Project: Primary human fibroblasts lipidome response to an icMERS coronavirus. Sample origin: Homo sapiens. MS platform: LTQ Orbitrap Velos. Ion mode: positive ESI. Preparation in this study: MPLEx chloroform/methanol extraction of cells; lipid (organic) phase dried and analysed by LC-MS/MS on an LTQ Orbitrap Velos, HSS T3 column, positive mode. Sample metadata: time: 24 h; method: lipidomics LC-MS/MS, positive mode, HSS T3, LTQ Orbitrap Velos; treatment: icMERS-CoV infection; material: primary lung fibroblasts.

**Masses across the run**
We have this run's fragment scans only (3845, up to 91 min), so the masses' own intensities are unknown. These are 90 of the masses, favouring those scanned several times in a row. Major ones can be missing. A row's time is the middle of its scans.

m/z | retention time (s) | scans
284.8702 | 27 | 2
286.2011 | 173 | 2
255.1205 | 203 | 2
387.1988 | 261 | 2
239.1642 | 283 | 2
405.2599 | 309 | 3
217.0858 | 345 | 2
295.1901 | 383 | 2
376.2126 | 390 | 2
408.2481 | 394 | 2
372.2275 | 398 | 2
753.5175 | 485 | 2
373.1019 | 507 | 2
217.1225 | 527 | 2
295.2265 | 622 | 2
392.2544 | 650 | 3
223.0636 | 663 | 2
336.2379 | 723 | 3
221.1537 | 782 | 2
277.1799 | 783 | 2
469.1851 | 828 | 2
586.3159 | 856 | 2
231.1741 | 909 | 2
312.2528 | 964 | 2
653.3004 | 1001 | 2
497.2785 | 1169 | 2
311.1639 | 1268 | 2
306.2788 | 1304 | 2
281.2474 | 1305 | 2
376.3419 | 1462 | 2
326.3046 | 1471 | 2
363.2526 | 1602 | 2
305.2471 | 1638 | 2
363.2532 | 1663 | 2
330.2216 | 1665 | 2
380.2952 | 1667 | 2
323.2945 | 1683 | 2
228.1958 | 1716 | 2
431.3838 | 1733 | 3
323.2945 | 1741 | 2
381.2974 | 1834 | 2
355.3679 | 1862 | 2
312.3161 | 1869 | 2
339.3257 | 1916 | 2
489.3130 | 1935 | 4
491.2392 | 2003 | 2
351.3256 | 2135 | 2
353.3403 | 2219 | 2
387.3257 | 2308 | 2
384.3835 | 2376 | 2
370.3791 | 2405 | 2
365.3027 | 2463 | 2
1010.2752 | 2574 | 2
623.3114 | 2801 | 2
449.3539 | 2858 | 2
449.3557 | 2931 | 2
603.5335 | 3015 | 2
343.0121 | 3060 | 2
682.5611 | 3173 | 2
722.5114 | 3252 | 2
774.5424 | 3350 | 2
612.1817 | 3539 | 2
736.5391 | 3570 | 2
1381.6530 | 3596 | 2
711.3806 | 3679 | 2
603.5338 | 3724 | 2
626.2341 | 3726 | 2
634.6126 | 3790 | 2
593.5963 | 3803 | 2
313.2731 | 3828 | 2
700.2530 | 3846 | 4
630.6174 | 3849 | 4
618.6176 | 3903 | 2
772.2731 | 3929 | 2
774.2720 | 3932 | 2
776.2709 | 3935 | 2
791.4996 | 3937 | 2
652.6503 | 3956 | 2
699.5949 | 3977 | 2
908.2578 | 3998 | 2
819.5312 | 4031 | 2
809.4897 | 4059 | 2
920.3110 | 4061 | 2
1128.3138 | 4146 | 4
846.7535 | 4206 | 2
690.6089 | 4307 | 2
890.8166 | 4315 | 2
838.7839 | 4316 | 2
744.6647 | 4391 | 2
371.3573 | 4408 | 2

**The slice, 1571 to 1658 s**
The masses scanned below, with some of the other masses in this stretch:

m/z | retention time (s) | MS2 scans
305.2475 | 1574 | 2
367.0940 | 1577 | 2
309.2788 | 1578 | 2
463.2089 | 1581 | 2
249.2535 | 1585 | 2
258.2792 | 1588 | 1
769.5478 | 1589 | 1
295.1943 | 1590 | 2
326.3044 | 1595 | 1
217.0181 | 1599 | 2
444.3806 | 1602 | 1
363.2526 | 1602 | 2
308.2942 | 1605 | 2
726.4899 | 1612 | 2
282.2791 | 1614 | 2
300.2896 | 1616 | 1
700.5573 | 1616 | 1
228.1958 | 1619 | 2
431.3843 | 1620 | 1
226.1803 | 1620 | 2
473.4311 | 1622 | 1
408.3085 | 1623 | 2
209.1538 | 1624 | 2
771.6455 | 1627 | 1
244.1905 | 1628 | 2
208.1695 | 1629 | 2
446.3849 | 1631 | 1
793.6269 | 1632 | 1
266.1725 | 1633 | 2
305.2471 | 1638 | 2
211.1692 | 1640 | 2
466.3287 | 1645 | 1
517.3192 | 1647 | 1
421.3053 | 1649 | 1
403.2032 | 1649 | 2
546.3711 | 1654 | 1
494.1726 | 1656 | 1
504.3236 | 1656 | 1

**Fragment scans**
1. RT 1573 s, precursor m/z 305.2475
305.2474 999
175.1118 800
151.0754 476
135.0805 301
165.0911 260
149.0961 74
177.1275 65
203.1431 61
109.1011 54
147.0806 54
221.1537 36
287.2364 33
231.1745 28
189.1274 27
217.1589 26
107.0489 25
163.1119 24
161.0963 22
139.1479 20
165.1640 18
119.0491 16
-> Composition C20H33O2+; not identified further.
Annotated peaks: 305.2474: C20H33O2+ (precursor) | 287.2364: C20H31O+ | 221.1537: C14H21O2+ | 203.1431: C14H19O+ | 177.1275: C12H17O+ | 175.1118: C12H15O+ | 165.0911: C10H13O2+ | 151.0754: C9H11O2+ | 149.0961: C10H13O+ | 147.0806: C10H11O+ | 135.0805: C9H11O+ | 109.1011: C8H13+

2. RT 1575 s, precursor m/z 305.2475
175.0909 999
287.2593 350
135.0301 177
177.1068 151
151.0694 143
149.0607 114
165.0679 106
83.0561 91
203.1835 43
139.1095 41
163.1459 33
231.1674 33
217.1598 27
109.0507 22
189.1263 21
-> Composition C20H33O2+; not identified further. A better scan would help confirm this. Some main peaks are unassigned, so the spectrum may be mixed.

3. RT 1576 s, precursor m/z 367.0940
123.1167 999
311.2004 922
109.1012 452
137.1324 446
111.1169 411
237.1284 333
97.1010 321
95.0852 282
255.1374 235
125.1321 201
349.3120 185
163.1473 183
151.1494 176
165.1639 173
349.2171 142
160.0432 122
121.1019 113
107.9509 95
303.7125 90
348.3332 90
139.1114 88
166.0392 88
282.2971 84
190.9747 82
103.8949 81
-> Fragments with one fitting formula: 165.1639 C12H21+, 139.1114 C9H15O+, 137.1324 C10H17+, 125.1321 C9H17+, 123.1167 C9H15+, 111.1169 C8H15+, 109.1012 C8H13+, 97.1010 C7H13+, 95.0852 C7H11+.

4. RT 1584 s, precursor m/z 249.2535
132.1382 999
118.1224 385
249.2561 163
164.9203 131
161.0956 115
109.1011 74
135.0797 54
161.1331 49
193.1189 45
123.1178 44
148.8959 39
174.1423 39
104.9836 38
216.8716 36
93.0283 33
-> Fragments with one fitting formula: 132.1382 C7H18NO+, 118.1224 C6H16NO+.

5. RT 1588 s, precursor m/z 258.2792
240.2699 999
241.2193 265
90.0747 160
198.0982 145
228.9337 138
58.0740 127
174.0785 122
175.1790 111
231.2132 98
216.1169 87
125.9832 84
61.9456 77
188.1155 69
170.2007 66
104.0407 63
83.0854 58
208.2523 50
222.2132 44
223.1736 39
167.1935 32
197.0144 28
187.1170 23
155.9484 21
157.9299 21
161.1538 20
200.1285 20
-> Neutral losses: H2O to 240.2699.

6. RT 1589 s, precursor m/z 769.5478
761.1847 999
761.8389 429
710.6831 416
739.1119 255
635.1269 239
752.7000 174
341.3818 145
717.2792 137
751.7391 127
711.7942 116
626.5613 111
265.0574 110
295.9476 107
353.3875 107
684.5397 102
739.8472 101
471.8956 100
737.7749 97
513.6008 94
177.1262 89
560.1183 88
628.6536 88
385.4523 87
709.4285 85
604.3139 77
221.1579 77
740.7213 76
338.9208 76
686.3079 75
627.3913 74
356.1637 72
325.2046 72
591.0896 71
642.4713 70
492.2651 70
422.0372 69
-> Ion formula probably C42H78N2O8P+. Some main peaks are unassigned, so the spectrum may be mixed.

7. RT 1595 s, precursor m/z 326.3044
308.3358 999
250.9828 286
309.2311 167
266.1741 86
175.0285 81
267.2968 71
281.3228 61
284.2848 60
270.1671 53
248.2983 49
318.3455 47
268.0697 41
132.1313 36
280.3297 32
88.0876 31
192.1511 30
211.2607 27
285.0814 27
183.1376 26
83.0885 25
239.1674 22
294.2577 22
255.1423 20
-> Ion formula probably C20H40NO2+. Some main peaks are unassigned, so the spectrum may be mixed.

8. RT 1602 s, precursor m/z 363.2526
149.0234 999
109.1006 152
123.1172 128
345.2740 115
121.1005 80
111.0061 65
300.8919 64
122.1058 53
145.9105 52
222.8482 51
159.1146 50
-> Ion C22H35O4+, likely [M+H]+ of C22H34O4; structure open.
Annotated peaks: 149.0234: C8H5O3+ | 123.1172: C9H15+ | 121.1005: C9H13+ | 109.1006: C8H13+

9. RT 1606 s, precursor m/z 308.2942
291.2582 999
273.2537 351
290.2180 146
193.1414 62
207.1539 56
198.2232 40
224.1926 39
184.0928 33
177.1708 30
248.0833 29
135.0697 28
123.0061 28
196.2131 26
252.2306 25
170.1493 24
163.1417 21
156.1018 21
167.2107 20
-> Composition C20H38NO+; not identified further. A better scan would help confirm this.

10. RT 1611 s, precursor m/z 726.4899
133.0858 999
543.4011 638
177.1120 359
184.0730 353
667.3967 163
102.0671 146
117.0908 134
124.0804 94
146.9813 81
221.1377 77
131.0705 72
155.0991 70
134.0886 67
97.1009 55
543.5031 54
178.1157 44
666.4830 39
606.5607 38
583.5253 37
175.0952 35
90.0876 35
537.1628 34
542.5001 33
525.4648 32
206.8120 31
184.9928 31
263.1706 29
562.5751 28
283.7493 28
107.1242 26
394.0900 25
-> Fragments with one fitting formula: 133.0858 C6H13O3+, 131.0705 C6H11O3+, 117.0908 C6H13O2+, 97.1009 C7H13+.

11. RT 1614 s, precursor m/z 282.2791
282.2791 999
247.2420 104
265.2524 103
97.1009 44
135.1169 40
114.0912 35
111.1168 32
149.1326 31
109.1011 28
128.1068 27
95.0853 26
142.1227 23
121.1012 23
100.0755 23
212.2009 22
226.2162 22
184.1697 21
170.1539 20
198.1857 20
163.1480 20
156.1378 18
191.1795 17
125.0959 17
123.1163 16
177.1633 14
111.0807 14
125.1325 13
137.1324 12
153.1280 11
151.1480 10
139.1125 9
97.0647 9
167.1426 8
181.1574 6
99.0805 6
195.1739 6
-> Tentatively the lipid FA 18:1 amide (C18H35NO, [M+H]+).
Annotated peaks: 282.2791: C18H36NO+ (precursor) | 265.2524: C18H33O+ | 247.2420: C18H31+ | 226.2162: C14H28NO+ | 212.2009: C13H26NO+ | 198.1857: C12H24NO+ | 195.1739: C13H23O+ | 184.1697: C11H22NO+ | 170.1539: C10H20NO+ | 167.1426: C11H19O+ | 156.1378: C9H18NO+ | 153.1280: C10H17O+ | 151.1480: C11H19+ | 149.1326: C11H17+ | 142.1227: C8H16NO+ | 139.1125: C9H15O+ | 137.1324: C10H17+ | 135.1169: C10H15+ | 128.1068: C7H14NO+ | 125.1325: C9H17+ | 125.0959: C8H13O+ | 123.1163: C9H15+ | 121.1012: C9H13+ | 114.0912: C6H12NO+ | 111.1168: C8H15+ | 111.0807: C7H11O+ | 109.1011: C8H13+ | 100.0755: C5H10NO+ | 99.0805: C6H11O+ | 97.1009: C7H13+ | 97.0647: C6H9O+ | 95.0853: C7H11+

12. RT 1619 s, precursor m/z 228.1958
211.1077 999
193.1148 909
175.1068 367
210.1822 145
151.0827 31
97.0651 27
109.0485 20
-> Composition C13H26NO2+; not identified further. A better scan would help confirm this. Some main peaks are unassigned, so the spectrum may be mixed.

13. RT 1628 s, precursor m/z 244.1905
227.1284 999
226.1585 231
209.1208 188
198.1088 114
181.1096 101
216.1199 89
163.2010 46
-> Ion formula probably C13H26NO3+. Some main peaks are unassigned, so the spectrum may be mixed.

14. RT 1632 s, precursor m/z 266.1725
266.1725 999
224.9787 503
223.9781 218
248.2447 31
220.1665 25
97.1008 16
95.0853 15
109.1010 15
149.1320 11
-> Ion formula probably C13H25NNaO3+. Another ion of the same compound would help confirm this.

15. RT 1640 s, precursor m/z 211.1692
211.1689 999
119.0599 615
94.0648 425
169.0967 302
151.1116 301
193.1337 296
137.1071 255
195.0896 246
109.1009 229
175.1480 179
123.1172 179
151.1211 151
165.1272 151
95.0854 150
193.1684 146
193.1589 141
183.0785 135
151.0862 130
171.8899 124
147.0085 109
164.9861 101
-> Ion formula probably C13H23O2+.

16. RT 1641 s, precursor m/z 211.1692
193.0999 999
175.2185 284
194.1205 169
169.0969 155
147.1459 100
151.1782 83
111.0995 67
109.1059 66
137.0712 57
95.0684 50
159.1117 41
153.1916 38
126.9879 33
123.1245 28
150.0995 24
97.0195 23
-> Ion formula probably C13H23O2+. A better scan would help confirm this. Some main peaks are unassigned, so the spectrum may be mixed.

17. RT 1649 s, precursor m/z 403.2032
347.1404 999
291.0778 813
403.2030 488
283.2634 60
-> Ion formula probably C23H32O4P+.
Annotated peaks: 403.2030: C23H32O4P+ (precursor) | 347.1404: C19H24O4P+ | 291.0778: C15H16O4P+
Candidates for C23H31O4P [M+H]+, with the chance of each: Cc1cc2c(c(C(C)(C)C)c1)OP(=O)(O)Oc1c(cc(C)cc1C(C)(C)C)C2 0.16 | something else 0.84

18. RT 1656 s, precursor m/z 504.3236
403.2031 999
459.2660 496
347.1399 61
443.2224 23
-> Neutral losses: C2H7N to 459.2660. Tentative formulas, best first: C29H47NO4P+, score 0.24.

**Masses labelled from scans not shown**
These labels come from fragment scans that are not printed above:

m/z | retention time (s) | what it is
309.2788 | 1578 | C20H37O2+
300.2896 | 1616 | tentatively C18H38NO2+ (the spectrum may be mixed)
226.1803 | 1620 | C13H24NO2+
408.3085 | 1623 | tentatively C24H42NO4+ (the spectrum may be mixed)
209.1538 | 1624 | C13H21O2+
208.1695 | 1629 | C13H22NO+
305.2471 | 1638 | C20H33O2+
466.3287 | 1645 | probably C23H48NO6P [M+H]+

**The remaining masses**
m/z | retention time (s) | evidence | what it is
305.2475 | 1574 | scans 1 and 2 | C20H33O2+
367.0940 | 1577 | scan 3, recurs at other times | not assigned (perhaps background, or a peak's tail)
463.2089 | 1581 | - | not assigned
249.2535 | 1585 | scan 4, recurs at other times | not assigned (perhaps background, or a peak's tail)
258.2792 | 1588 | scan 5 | not assigned
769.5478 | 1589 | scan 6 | tentatively C42H78N2O8P+ (the spectrum may be mixed)
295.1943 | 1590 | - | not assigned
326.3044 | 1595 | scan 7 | tentatively C20H40NO2+ (the spectrum may be mixed)
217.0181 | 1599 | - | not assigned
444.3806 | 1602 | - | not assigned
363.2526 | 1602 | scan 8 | probably C22H34O4 [M+H]+
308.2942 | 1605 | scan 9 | probably C20H38NO+
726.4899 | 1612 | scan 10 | not assigned
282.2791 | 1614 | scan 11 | tentatively FA 18:1 amide, C18H35NO [M+H]+, usually a lab contaminant
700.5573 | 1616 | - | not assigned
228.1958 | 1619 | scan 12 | probably C13H26NO2+ (the spectrum may be mixed)
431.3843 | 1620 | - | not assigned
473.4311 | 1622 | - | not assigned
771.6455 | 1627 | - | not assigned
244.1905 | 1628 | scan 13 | tentatively C13H26NO3+ (the spectrum may be mixed)
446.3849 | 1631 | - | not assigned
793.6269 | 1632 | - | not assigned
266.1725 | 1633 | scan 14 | tentatively C13H25NNaO3+
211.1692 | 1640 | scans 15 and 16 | tentatively C13H23O2+
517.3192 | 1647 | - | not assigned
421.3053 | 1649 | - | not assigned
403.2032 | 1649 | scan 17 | tentatively C23H32O4P+
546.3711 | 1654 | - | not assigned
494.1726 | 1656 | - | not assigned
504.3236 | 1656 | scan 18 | not assigned